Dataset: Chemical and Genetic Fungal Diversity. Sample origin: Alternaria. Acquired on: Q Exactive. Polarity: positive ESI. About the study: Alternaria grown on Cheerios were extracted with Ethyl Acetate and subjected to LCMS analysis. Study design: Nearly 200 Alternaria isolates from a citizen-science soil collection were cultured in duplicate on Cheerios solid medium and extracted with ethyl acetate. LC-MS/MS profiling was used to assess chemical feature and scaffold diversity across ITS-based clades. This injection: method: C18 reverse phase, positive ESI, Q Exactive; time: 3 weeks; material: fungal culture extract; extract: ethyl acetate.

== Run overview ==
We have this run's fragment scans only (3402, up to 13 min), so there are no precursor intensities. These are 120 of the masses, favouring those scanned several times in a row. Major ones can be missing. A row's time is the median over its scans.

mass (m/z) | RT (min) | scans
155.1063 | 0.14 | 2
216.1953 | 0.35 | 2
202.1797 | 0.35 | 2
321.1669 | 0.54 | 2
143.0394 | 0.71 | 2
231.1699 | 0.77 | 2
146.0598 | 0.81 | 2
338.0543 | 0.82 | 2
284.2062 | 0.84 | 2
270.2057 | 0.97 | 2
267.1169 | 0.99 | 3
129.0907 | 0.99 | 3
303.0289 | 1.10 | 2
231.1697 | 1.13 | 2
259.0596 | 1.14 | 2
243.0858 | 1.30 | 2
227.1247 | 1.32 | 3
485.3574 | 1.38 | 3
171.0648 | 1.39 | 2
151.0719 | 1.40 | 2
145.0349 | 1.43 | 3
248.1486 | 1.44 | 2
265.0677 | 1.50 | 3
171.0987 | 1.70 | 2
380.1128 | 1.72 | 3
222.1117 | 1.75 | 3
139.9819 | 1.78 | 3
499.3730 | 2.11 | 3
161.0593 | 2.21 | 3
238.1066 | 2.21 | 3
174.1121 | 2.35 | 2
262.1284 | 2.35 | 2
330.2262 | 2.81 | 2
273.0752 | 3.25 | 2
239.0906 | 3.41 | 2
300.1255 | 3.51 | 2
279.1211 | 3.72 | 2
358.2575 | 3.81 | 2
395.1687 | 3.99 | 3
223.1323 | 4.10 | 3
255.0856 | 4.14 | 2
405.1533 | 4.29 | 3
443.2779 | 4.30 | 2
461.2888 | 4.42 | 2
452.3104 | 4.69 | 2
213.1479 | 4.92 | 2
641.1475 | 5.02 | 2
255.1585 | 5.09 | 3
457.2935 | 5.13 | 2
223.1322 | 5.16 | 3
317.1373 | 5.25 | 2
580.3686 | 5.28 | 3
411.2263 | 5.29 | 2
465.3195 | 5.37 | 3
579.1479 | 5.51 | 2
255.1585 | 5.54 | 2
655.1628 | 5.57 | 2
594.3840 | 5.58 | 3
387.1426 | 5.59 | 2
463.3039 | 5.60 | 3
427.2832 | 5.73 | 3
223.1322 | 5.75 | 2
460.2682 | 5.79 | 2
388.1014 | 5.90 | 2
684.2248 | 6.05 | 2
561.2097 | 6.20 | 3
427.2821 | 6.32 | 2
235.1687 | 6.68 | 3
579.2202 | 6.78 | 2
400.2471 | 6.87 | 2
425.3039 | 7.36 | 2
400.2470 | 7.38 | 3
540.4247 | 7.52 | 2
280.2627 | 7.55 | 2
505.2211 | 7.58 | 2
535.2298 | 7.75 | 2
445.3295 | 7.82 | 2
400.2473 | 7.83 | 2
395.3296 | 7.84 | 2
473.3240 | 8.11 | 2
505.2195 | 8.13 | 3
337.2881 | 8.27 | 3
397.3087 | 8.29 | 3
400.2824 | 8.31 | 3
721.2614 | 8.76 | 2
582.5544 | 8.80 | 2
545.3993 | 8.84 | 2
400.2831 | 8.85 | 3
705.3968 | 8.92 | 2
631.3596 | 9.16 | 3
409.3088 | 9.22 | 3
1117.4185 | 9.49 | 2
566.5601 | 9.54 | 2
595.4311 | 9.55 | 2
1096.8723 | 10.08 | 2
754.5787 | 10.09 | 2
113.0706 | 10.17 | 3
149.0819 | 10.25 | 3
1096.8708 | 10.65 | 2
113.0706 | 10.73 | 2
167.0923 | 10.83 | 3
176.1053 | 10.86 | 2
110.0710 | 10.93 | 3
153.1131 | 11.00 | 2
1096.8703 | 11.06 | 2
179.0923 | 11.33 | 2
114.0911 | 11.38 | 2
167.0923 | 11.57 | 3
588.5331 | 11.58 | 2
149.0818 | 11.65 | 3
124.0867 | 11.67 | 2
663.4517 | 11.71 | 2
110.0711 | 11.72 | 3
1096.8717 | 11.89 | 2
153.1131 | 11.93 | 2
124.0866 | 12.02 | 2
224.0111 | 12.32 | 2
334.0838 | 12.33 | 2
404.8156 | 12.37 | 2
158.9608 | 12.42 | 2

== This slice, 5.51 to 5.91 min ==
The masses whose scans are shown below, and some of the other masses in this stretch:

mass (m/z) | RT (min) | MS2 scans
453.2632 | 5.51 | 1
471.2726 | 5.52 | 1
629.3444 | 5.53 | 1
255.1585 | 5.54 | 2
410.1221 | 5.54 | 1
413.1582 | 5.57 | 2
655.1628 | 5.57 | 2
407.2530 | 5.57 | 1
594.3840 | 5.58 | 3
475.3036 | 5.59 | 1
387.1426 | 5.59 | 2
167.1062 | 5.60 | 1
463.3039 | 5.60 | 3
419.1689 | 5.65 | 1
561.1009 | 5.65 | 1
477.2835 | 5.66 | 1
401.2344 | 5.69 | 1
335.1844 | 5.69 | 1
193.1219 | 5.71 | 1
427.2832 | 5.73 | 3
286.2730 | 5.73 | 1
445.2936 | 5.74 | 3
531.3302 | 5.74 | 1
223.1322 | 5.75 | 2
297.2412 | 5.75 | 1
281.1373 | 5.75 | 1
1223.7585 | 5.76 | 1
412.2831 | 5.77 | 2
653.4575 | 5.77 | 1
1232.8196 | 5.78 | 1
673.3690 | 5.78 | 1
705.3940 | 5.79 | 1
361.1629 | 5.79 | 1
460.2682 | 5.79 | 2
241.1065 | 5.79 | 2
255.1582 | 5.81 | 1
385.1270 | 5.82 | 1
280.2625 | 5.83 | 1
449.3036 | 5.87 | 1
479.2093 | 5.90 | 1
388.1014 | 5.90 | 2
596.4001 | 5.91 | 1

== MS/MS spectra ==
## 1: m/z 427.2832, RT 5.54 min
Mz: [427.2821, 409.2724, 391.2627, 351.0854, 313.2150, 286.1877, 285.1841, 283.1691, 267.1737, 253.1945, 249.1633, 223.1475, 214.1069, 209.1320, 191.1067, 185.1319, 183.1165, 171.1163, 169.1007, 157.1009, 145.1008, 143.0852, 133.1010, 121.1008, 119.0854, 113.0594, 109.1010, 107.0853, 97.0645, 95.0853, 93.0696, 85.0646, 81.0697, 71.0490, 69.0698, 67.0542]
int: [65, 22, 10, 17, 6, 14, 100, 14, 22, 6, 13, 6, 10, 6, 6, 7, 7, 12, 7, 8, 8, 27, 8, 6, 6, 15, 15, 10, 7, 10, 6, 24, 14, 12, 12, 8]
The ion is C27H39O4+.
Peaks: 67.0542 = C5H7+ | 69.0698 = C5H9+ | 71.0490 = C4H7O+ | 81.0697 = C6H9+ | 85.0646 = C5H9O+ | 93.0696 = C7H9+ | 95.0853 = C7H11+ | 97.0645 = C6H9O+ | 107.0853 = C8H11+ | 109.1010 = C8H13+ | 113.0594 = C6H9O2+ | 119.0854 = C9H11+ | 121.1008 = C9H13+ | 133.1010 = C10H13+ | 143.0852 = C11H11+ | 145.1008 = C11H13+ | 157.1009 = C12H13+ | 169.1007 = C13H13+ | 171.1163 = C13H15+ | 183.1165 = C14H15+ | 185.1319 = C14H17+ | 191.1067 = C12H15O2+ | 209.1320 = C16H17+ | 223.1475 = C17H19+ | 249.1633 = C19H21+ | 253.1945 = C19H25+ | 267.1737 = C19H23O+ | 283.1691 = C19H23O2+ | 285.1841 = C19H25O2+ | 313.2150 = C21H29O2+ | 391.2627 = C27H35O2+ loss of 2 H2O | 409.2724 = C27H37O3+ loss of H2O | 427.2821 = C27H39O4+ (precursor)

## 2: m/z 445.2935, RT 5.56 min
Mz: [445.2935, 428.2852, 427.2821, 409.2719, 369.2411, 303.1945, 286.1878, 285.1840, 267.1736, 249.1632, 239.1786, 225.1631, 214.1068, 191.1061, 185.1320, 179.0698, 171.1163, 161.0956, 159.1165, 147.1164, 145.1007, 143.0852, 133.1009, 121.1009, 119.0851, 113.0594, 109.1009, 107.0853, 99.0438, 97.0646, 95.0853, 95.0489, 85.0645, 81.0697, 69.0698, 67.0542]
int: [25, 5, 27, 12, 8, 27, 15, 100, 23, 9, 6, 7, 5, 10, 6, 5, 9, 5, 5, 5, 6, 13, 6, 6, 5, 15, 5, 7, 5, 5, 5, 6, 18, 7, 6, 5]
The ion is C27H41O5+. Class: Steroids and steroid derivatives.
Peaks: 67.0542 = C5H7+ | 69.0698 = C5H9+ | 81.0697 = C6H9+ | 85.0645 = C5H9O+ | 95.0489 = C6H7O+ | 95.0853 = C7H11+ | 97.0646 = C6H9O+ | 99.0438 = C5H7O2+ | 107.0853 = C8H11+ | 109.1009 = C8H13+ | 113.0594 = C6H9O2+ | 119.0851 = C9H11+ | 121.1009 = C9H13+ | 133.1009 = C10H13+ | 143.0852 = C11H11+ | 145.1007 = C11H13+ | 147.1164 = C11H15+ | 159.1165 = C12H15+ | 161.0956 = C11H13O+ | 171.1163 = C13H15+ | 179.0698 = C10H11O3+ | 185.1320 = C14H17+ | 191.1061 = C12H15O2+ | 225.1631 = C17H21+ | 239.1786 = C18H23+ | 267.1736 = C19H23O+ | 285.1840 = C19H25O2+ | 303.1945 = C19H27O3+ | 369.2411 = C24H33O3+ loss of C3H8O2 | 409.2719 = C27H37O3+ loss of 2 H2O | 427.2821 = C27H39O4+ loss of H2O | 445.2935 = C27H41O5+ (precursor)

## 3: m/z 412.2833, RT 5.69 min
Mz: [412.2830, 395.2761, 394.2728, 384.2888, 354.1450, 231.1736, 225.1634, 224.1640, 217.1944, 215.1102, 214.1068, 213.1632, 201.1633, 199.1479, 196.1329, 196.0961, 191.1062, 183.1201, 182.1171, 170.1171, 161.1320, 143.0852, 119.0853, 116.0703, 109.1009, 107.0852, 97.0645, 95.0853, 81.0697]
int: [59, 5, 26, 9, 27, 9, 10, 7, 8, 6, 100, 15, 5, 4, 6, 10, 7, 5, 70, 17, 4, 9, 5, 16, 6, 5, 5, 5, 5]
The ion is C26H38NO3+. Class: Prenol lipids.
Peaks: 81.0697 = C6H9+ | 95.0853 = C7H11+ | 97.0645 = C6H9O+ | 107.0852 = C8H11+ | 109.1009 = C8H13+ | 116.0703 = C5H10NO2+ | 119.0853 = C9H11+ | 143.0852 = C11H11+ | 161.1320 = C12H17+ | 170.1171 = C9H16NO2+ | 182.1171 = C10H16NO2+ | 191.1062 = C12H15O2+ | 196.0961 = C10H14NO3+ | 196.1329 = C11H18NO2+ | 199.1479 = C15H19+ | 201.1633 = C15H21+ | 213.1632 = C16H21+ | 217.1944 = C16H25+ | 224.1640 = C13H22NO2+ | 225.1634 = C17H21+ | 231.1736 = C16H23O+ | 384.2888 = C25H38NO2+ loss of CO | 394.2728 = C26H36NO2+ loss of H2O | 412.2830 = C26H38NO3+ (precursor)

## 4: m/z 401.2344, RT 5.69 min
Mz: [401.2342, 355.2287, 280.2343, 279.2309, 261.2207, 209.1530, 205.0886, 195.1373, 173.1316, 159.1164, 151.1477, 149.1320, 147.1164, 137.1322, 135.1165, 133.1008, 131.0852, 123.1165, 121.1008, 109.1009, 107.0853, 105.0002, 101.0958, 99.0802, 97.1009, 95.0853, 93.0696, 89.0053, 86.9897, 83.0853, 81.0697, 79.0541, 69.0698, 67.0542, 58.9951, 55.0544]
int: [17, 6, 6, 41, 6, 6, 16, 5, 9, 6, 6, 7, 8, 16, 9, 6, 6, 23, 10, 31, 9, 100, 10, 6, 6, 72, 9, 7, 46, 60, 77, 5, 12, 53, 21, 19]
Ion C21H37O5S+; neutral C21H36O5S, RDBE 4; structure open.
Peaks: 55.0544 = C4H7+ | 58.9951 = C2H3S+ | 67.0542 = C5H7+ | 69.0698 = C5H9+ | 79.0541 = C6H7+ | 81.0697 = C6H9+ | 83.0853 = C6H11+ | 86.9897 = C3H3OS+ | 89.0053 = C3H5OS+ | 93.0696 = C7H9+ | 95.0853 = C7H11+ | 97.1009 = C7H13+ | 99.0802 = C6H11O+ | 101.0958 = C6H13O+ | 105.0002 = C3H5O2S+ | 107.0853 = C8H11+ | 109.1009 = C8H13+ | 121.1008 = C9H13+ | 123.1165 = C9H15+ | 131.0852 = C10H11+ | 133.1008 = C10H13+ | 135.1165 = C10H15+ | 137.1322 = C10H17+ | 147.1164 = C11H15+ | 149.1320 = C11H17+ | 151.1477 = C11H19+ | 159.1164 = C12H15+ | 173.1316 = C13H17+ | 195.1373 = C12H19O2+ | 205.0886 = C9H17O3S+ | 209.1530 = C13H21O2+ | 261.2207 = C18H29O+ | 279.2309 = C18H31O2+ | 355.2287 = C20H35O3S+ loss of CH2O2 | 401.2342 = C21H37O5S+ (precursor)

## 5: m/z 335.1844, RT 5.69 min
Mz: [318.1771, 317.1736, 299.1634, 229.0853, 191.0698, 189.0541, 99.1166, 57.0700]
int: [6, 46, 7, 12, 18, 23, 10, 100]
The ion is C19H27O5+.
Peaks: 57.0700 = C4H9+ | 99.1166 = C7H15+ | 189.0541 = C11H9O3+ | 191.0698 = C11H11O3+ | 299.1634 = C19H23O3+ loss of 2 H2O | 317.1736 = C19H25O4+ loss of H2O

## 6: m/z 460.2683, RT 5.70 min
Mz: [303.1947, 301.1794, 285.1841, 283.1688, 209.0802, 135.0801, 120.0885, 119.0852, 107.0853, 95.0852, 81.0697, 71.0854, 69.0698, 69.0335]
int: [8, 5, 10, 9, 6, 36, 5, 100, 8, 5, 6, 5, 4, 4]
Ion formula probably C26H38NO6+. This scan alone may not settle the call.
Peaks: 69.0335 = C4H5O+ | 69.0698 = C5H9+ | 71.0854 = C5H11+ | 81.0697 = C6H9+ | 95.0852 = C7H11+ | 107.0853 = C8H11+ | 119.0852 = C9H11+ | 135.0801 = C9H11O+ | 209.0802 = C11H13O4+ | 283.1688 = C19H23O2+ | 285.1841 = C19H25O2+ | 301.1794 = C19H25O3+ | 303.1947 = C19H27O3+

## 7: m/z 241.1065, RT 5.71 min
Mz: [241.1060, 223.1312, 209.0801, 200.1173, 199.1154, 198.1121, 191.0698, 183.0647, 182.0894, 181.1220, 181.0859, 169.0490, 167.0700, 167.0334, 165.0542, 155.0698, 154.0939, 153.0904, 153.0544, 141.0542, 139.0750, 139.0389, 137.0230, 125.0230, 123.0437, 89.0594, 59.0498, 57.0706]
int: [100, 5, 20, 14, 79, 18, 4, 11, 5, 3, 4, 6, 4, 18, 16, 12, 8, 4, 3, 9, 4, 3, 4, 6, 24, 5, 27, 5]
Ion formula probably C12H17O5+.
Peaks: 57.0706 = C4H9+ | 59.0498 = C3H7O+ | 89.0594 = C4H9O2+ | 123.0437 = C7H7O2+ | 125.0230 = C6H5O3+ | 137.0230 = C7H5O3+ | 139.0389 = C7H7O3+ | 139.0750 = C8H11O2+ | 141.0542 = C7H9O3+ | 153.0544 = C8H9O3+ loss of C4H8O2 | 153.0904 = C9H13O2+ loss of C3H4O3 | 155.0698 = C8H11O3+ loss of C4H6O2 | 165.0542 = C9H9O3+ loss of C3H8O2 | 167.0334 = C8H7O4+ loss of C4H10O | 167.0700 = C9H11O3+ loss of C3H6O2 | 169.0490 = C8H9O4+ loss of C4H8O | 181.0859 = C10H13O3+ loss of C2H4O2 | 183.0647 = C9H11O4+ loss of C3H6O | 191.0698 = C11H11O3+ | 209.0801 = C11H13O4+ loss of CH4O | 241.1060 = C12H17O5+ (precursor)

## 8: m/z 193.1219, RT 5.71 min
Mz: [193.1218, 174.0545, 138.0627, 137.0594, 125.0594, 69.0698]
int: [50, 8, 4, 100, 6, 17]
The ion is C12H17O2+. Possibly formed in the source.
Peaks: 69.0698 = C5H9+ | 125.0594 = C7H9O2+ loss of C5H8 | 137.0594 = C8H9O2+ loss of C4H8 | 193.1218 = C12H17O2+ (precursor)

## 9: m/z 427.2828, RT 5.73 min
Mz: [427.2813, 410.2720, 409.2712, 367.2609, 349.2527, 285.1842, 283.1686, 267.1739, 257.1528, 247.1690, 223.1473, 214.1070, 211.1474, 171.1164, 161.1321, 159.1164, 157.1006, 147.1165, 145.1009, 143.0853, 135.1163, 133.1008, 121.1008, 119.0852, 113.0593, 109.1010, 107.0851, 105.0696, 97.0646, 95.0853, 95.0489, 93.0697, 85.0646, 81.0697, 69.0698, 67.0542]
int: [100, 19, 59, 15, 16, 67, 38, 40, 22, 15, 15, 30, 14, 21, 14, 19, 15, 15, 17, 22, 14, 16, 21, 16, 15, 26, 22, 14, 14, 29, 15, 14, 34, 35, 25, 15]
The ion is C27H39O4+.
Peaks: 67.0542 = C5H7+ | 69.0698 = C5H9+ | 81.0697 = C6H9+ | 85.0646 = C5H9O+ | 93.0697 = C7H9+ | 95.0489 = C6H7O+ | 95.0853 = C7H11+ | 97.0646 = C6H9O+ | 105.0696 = C8H9+ | 107.0851 = C8H11+ | 109.1010 = C8H13+ | 113.0593 = C6H9O2+ | 119.0852 = C9H11+ | 121.1008 = C9H13+ | 133.1008 = C10H13+ | 135.1163 = C10H15+ | 143.0853 = C11H11+ | 145.1009 = C11H13+ | 147.1165 = C11H15+ | 157.1006 = C12H13+ | 159.1164 = C12H15+ | 161.1321 = C12H17+ | 171.1164 = C13H15+ | 211.1474 = C16H19+ | 223.1473 = C17H19+ | 247.1690 = C16H23O2+ | 257.1528 = C17H21O2+ | 267.1739 = C19H23O+ | 283.1686 = C19H23O2+ | 285.1842 = C19H25O2+ | 349.2527 = C25H33O+ loss of C2H6O3 | 367.2609 = C25H35O2+ loss of C2H4O2 | 409.2712 = C27H37O3+ loss of H2O | 427.2813 = C27H39O4+ (precursor)

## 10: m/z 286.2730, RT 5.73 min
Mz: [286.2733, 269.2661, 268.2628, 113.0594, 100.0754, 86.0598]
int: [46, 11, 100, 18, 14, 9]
C17H36NO2+; most likely C17H35NO2 as [M+H]+. No structure assigned.
Peaks: 86.0598 = C4H8NO+ | 100.0754 = C5H10NO+ | 113.0594 = C6H9O2+ | 268.2628 = C17H34NO+ loss of H2O | 286.2733 = C17H36NO2+ (precursor)

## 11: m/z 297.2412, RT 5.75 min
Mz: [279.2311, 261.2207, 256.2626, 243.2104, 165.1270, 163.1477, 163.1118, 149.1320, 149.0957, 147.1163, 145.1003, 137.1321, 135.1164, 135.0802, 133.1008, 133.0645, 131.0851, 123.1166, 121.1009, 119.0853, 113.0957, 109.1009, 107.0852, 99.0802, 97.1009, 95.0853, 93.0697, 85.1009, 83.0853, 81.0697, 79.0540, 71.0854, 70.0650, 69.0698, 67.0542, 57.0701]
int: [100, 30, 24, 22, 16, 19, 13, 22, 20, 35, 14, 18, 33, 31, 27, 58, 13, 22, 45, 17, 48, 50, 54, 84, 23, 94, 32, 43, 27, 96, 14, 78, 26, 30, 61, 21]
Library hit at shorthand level: FA 18:1;O2 | C18H34O4 | [M+H-H2O]+.
Peaks: 57.0701 = C4H9+ | 67.0542 = C5H7+ | 69.0698 = C5H9+ | 71.0854 = C5H11+ | 79.0540 = C6H7+ | 81.0697 = C6H9+ | 83.0853 = C6H11+ | 85.1009 = C6H13+ | 93.0697 = C7H9+ | 95.0853 = C7H11+ | 97.1009 = C7H13+ | 99.0802 = C6H11O+ | 107.0852 = C8H11+ | 109.1009 = C8H13+ | 113.0957 = C7H13O+ | 119.0853 = C9H11+ | 121.1009 = C9H13+ | 123.1166 = C9H15+ | 131.0851 = C10H11+ | 133.1008 = C10H13+ | 135.1164 = C10H15+ | 137.1321 = C10H17+ | 145.1003 = C11H13+ | 147.1163 = C11H15+ | 149.1320 = C11H17+ | 163.1118 = C11H15O+ | 163.1477 = C12H19+ | 165.1270 = C11H17O+ | 243.2104 = C18H27+ loss of 3 H2O | 261.2207 = C18H29O+ loss of 2 H2O | 279.2311 = C18H31O2+ loss of H2O

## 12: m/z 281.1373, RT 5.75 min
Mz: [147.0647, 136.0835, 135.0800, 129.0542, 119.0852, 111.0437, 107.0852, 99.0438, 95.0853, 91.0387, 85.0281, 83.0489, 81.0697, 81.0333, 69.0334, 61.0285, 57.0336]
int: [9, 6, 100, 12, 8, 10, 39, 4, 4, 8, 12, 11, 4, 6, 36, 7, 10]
The ion is C15H21O5+.
Peaks: 57.0336 = C3H5O+ | 61.0285 = C2H5O2+ | 69.0334 = C4H5O+ | 81.0333 = C5H5O+ | 81.0697 = C6H9+ | 83.0489 = C5H7O+ | 85.0281 = C4H5O2+ | 91.0387 = C3H7O3+ | 95.0853 = C7H11+ | 99.0438 = C5H7O2+ | 107.0852 = C8H11+ | 111.0437 = C6H7O2+ | 119.0852 = C9H11+ | 129.0542 = C6H9O3+ | 135.0800 = C9H11O+ | 147.0647 = C6H11O4+
Candidates for C15H22O6 [M+H-H2O]+, with the chance of each: 0.27 Cc1ccc(C2OC(CO)C(O)C(C(O)CO)O2)cc1C | 0.09 Cc1ccc(C2OCC(O)C(C(O)C(O)CO)O2)cc1C | 0.07 Cc1ccc(C2OCC(O)C(C(O)C(O)CO)O2)c(C)c1 | 0.57 not listed

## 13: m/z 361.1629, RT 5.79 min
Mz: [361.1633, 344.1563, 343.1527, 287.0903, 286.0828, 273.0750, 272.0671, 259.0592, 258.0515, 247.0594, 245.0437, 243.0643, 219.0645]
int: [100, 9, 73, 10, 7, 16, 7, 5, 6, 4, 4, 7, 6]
C20H25O6+; most likely C20H24O6 as [M+H]+. No structure assigned.
Peaks: 219.0645 = C12H11O4+ | 243.0643 = C14H11O4+ | 245.0437 = C13H9O5+ | 247.0594 = C13H11O5+ | 259.0592 = C14H11O5+ | 273.0750 = C15H13O5+ loss of C5H12O | 286.0828 = C16H14O5+• | 287.0903 = C16H15O5+ loss of C4H10O | 343.1527 = C20H23O5+ loss of H2O | 361.1633 = C20H25O6+ (precursor)
Candidates for C20H24O6 [M+H]+, with the chance of each: 0.13 CCC(C)CC(C)(O)C1=Cc2cc3cc(OC)c(=O)oc3c(O)c2CO1 (in silico) | 0.11 Villosin C, CC1(C)CCCC2(C)C1=C(O)C(=O)c1c(O)c3c(c(O)c12)OC(CO)C3 | 0.76 not listed

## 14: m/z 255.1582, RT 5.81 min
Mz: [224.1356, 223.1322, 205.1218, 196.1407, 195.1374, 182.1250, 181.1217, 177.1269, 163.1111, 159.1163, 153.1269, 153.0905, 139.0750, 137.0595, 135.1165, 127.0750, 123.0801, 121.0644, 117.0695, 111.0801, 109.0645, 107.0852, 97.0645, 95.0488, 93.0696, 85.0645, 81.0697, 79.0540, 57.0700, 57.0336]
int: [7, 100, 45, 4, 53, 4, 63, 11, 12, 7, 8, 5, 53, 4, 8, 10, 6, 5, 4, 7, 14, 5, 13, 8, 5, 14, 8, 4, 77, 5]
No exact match. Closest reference: Methyl jasmonate, CCC=CCC1C(=O)CCC1CC(=O)OC ([M+H]+ 225.1485), shifted by +30.0106 (+CH2O). (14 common, 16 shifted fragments) So [M+H]+ of C14H22O4. Treat the relationship as a lead only.
Peaks: 57.0336 = C3H5O+ | 57.0700 = C4H9+ | 79.0540 = C6H7+ | 81.0697 = C6H9+ | 85.0645 = C5H9O+ | 93.0696 = C7H9+ | 95.0488 = C6H7O+ | 97.0645 = C6H9O+ | 107.0852 = C8H11+ | 109.0645 = C7H9O+ | 111.0801 = C7H11O+ | 121.0644 = C8H9O+ | 123.0801 = C8H11O+ | 127.0750 = C7H11O2+ | 137.0595 = C8H9O2+ | 139.0750 = C8H11O2+ | 153.0905 = C9H13O2+ | 153.1269 = C10H17O+ | 163.1111 = C11H15O+ loss of C3H8O3 | 177.1269 = C12H17O+ loss of C2H6O3 | 181.1217 = C11H17O2+ loss of C3H6O2 | 195.1374 = C12H19O2+ loss of C2H4O2 | 205.1218 = C13H17O2+ | 223.1322 = C13H19O3+ loss of CH4O

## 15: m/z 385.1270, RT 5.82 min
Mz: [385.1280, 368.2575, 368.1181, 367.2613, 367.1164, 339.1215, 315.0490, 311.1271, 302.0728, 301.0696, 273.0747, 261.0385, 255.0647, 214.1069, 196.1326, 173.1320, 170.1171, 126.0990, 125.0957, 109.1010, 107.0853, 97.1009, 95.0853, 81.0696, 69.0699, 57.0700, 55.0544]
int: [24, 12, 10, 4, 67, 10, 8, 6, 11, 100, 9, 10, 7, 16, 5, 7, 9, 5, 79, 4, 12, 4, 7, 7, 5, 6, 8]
The ion is C21H21O7+.
Peaks: 55.0544 = C4H7+ | 57.0700 = C4H9+ | 69.0699 = C5H9+ | 81.0696 = C6H9+ | 95.0853 = C7H11+ | 97.1009 = C7H13+ | 107.0853 = C8H11+ | 109.1010 = C8H13+ | 125.0957 = C8H13O+ | 173.1320 = C13H17+ | 255.0647 = C15H11O4+ | 261.0385 = C13H9O6+ | 273.0747 = C15H13O5+ | 301.0696 = C16H13O6+ loss of C5H8O | 311.1271 = C19H19O4+ loss of C2H2O3 | 315.0490 = C16H11O7+ loss of C5H10 | 339.1215 = C20H19O5+ loss of CH2O2 | 367.1164 = C21H19O6+ loss of H2O | 385.1280 = C21H21O7+ (precursor)

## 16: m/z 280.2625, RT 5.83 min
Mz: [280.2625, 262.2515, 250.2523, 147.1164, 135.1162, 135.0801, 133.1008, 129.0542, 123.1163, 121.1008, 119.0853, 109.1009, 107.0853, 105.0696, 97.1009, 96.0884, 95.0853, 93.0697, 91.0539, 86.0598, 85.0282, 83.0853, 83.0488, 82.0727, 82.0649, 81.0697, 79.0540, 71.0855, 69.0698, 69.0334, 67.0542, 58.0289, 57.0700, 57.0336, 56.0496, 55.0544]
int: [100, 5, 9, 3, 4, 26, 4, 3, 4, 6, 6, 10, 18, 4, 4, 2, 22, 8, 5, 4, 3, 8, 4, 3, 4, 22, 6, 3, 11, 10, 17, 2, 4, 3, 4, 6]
The ion is C18H34NO+.
Peaks: 55.0544 = C4H7+ | 56.0496 = C3H6N+ | 57.0336 = C3H5O+ | 57.0700 = C4H9+ | 58.0289 = C2H4NO+ | 67.0542 = C5H7+ | 69.0334 = C4H5O+ | 69.0698 = C5H9+ | 71.0855 = C5H11+ | 79.0540 = C6H7+ | 81.0697 = C6H9+ | 82.0649 = C5H8N+ | 83.0488 = C5H7O+ | 83.0853 = C6H11+ | 86.0598 = C4H8NO+ | 91.0539 = C7H7+ | 93.0697 = C7H9+ | 95.0853 = C7H11+ | 97.1009 = C7H13+ | 105.0696 = C8H9+ | 107.0853 = C8H11+ | 109.1009 = C8H13+ | 119.0853 = C9H11+ | 121.1008 = C9H13+ | 123.1163 = C9H15+ | 133.1008 = C10H13+ | 135.0801 = C9H11O+ | 135.1162 = C10H15+ | 147.1164 = C11H15+ | 250.2523 = C17H32N+ loss of CH2O | 262.2515 = C18H32N+ loss of H2O | 280.2625 = C18H34NO+ (precursor)

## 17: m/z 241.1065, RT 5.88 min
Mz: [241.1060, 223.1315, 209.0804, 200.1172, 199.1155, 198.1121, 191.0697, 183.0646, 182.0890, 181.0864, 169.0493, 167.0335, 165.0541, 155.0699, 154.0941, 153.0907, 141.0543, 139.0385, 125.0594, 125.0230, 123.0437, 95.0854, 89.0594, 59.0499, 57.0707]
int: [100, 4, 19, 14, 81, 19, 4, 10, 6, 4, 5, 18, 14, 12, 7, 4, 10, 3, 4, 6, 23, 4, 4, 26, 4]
Ion formula probably C12H17O5+.
Peaks: 59.0499 = C3H7O+ | 89.0594 = C4H9O2+ | 95.0854 = C7H11+ | 123.0437 = C7H7O2+ | 125.0230 = C6H5O3+ | 125.0594 = C7H9O2+ | 139.0385 = C7H7O3+ | 141.0543 = C7H9O3+ | 153.0907 = C9H13O2+ loss of C3H4O3 | 155.0699 = C8H11O3+ loss of C4H6O2 | 165.0541 = C9H9O3+ loss of C3H8O2 | 167.0335 = C8H7O4+ loss of C4H10O | 169.0493 = C8H9O4+ loss of C4H8O | 183.0646 = C9H11O4+ loss of C3H6O | 191.0697 = C11H11O3+ | 209.0804 = C11H13O4+ loss of CH4O | 241.1060 = C12H17O5+ (precursor)

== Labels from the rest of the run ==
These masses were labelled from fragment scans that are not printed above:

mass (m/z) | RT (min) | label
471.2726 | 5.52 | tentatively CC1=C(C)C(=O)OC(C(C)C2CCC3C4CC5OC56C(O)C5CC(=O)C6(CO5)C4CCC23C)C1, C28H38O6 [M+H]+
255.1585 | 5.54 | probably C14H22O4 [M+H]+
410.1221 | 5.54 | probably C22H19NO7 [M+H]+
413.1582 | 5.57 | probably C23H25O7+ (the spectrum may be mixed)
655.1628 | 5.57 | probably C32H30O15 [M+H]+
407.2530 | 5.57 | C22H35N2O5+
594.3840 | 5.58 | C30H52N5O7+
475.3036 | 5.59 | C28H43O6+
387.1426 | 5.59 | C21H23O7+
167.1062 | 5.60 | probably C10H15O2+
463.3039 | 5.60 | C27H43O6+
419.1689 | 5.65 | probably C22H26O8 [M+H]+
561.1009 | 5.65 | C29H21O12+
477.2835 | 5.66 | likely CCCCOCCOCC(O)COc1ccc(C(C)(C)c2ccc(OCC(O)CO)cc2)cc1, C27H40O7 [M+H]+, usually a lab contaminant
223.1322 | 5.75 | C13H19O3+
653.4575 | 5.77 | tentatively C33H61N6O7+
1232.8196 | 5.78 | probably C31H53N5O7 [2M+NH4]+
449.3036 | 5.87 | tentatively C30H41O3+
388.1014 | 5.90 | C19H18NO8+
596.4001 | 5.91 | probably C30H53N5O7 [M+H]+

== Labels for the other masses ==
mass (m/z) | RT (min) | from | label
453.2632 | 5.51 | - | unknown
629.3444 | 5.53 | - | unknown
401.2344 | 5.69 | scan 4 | C21H37O5S+
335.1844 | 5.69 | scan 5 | C19H27O5+
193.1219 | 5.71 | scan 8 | C12H17O2+
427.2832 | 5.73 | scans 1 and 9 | C27H39O4+
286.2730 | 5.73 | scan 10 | probably C17H35NO2 [M+H]+
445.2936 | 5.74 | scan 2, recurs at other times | C27H41O5+ (perhaps background, or a peak's tail)
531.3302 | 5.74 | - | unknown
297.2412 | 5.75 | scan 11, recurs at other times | putatively FA 18:1;O2, C18H34O4 [M+H-H2O]+ (perhaps background, or a peak's tail)
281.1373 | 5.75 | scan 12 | C15H21O5+
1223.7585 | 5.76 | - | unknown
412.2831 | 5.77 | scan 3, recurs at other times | C26H38NO3+ (perhaps background, or a peak's tail)
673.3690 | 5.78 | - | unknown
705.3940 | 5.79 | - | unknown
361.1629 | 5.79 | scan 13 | probably C20H24O6 [M+H]+
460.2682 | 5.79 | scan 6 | tentatively C26H38NO6+
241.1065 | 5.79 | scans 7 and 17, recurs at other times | tentatively C12H17O5+ (perhaps background, or a peak's tail)
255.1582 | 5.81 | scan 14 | probably C14H22O4 [M+H]+
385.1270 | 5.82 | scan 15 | C21H21O7+
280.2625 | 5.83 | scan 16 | C18H34NO+
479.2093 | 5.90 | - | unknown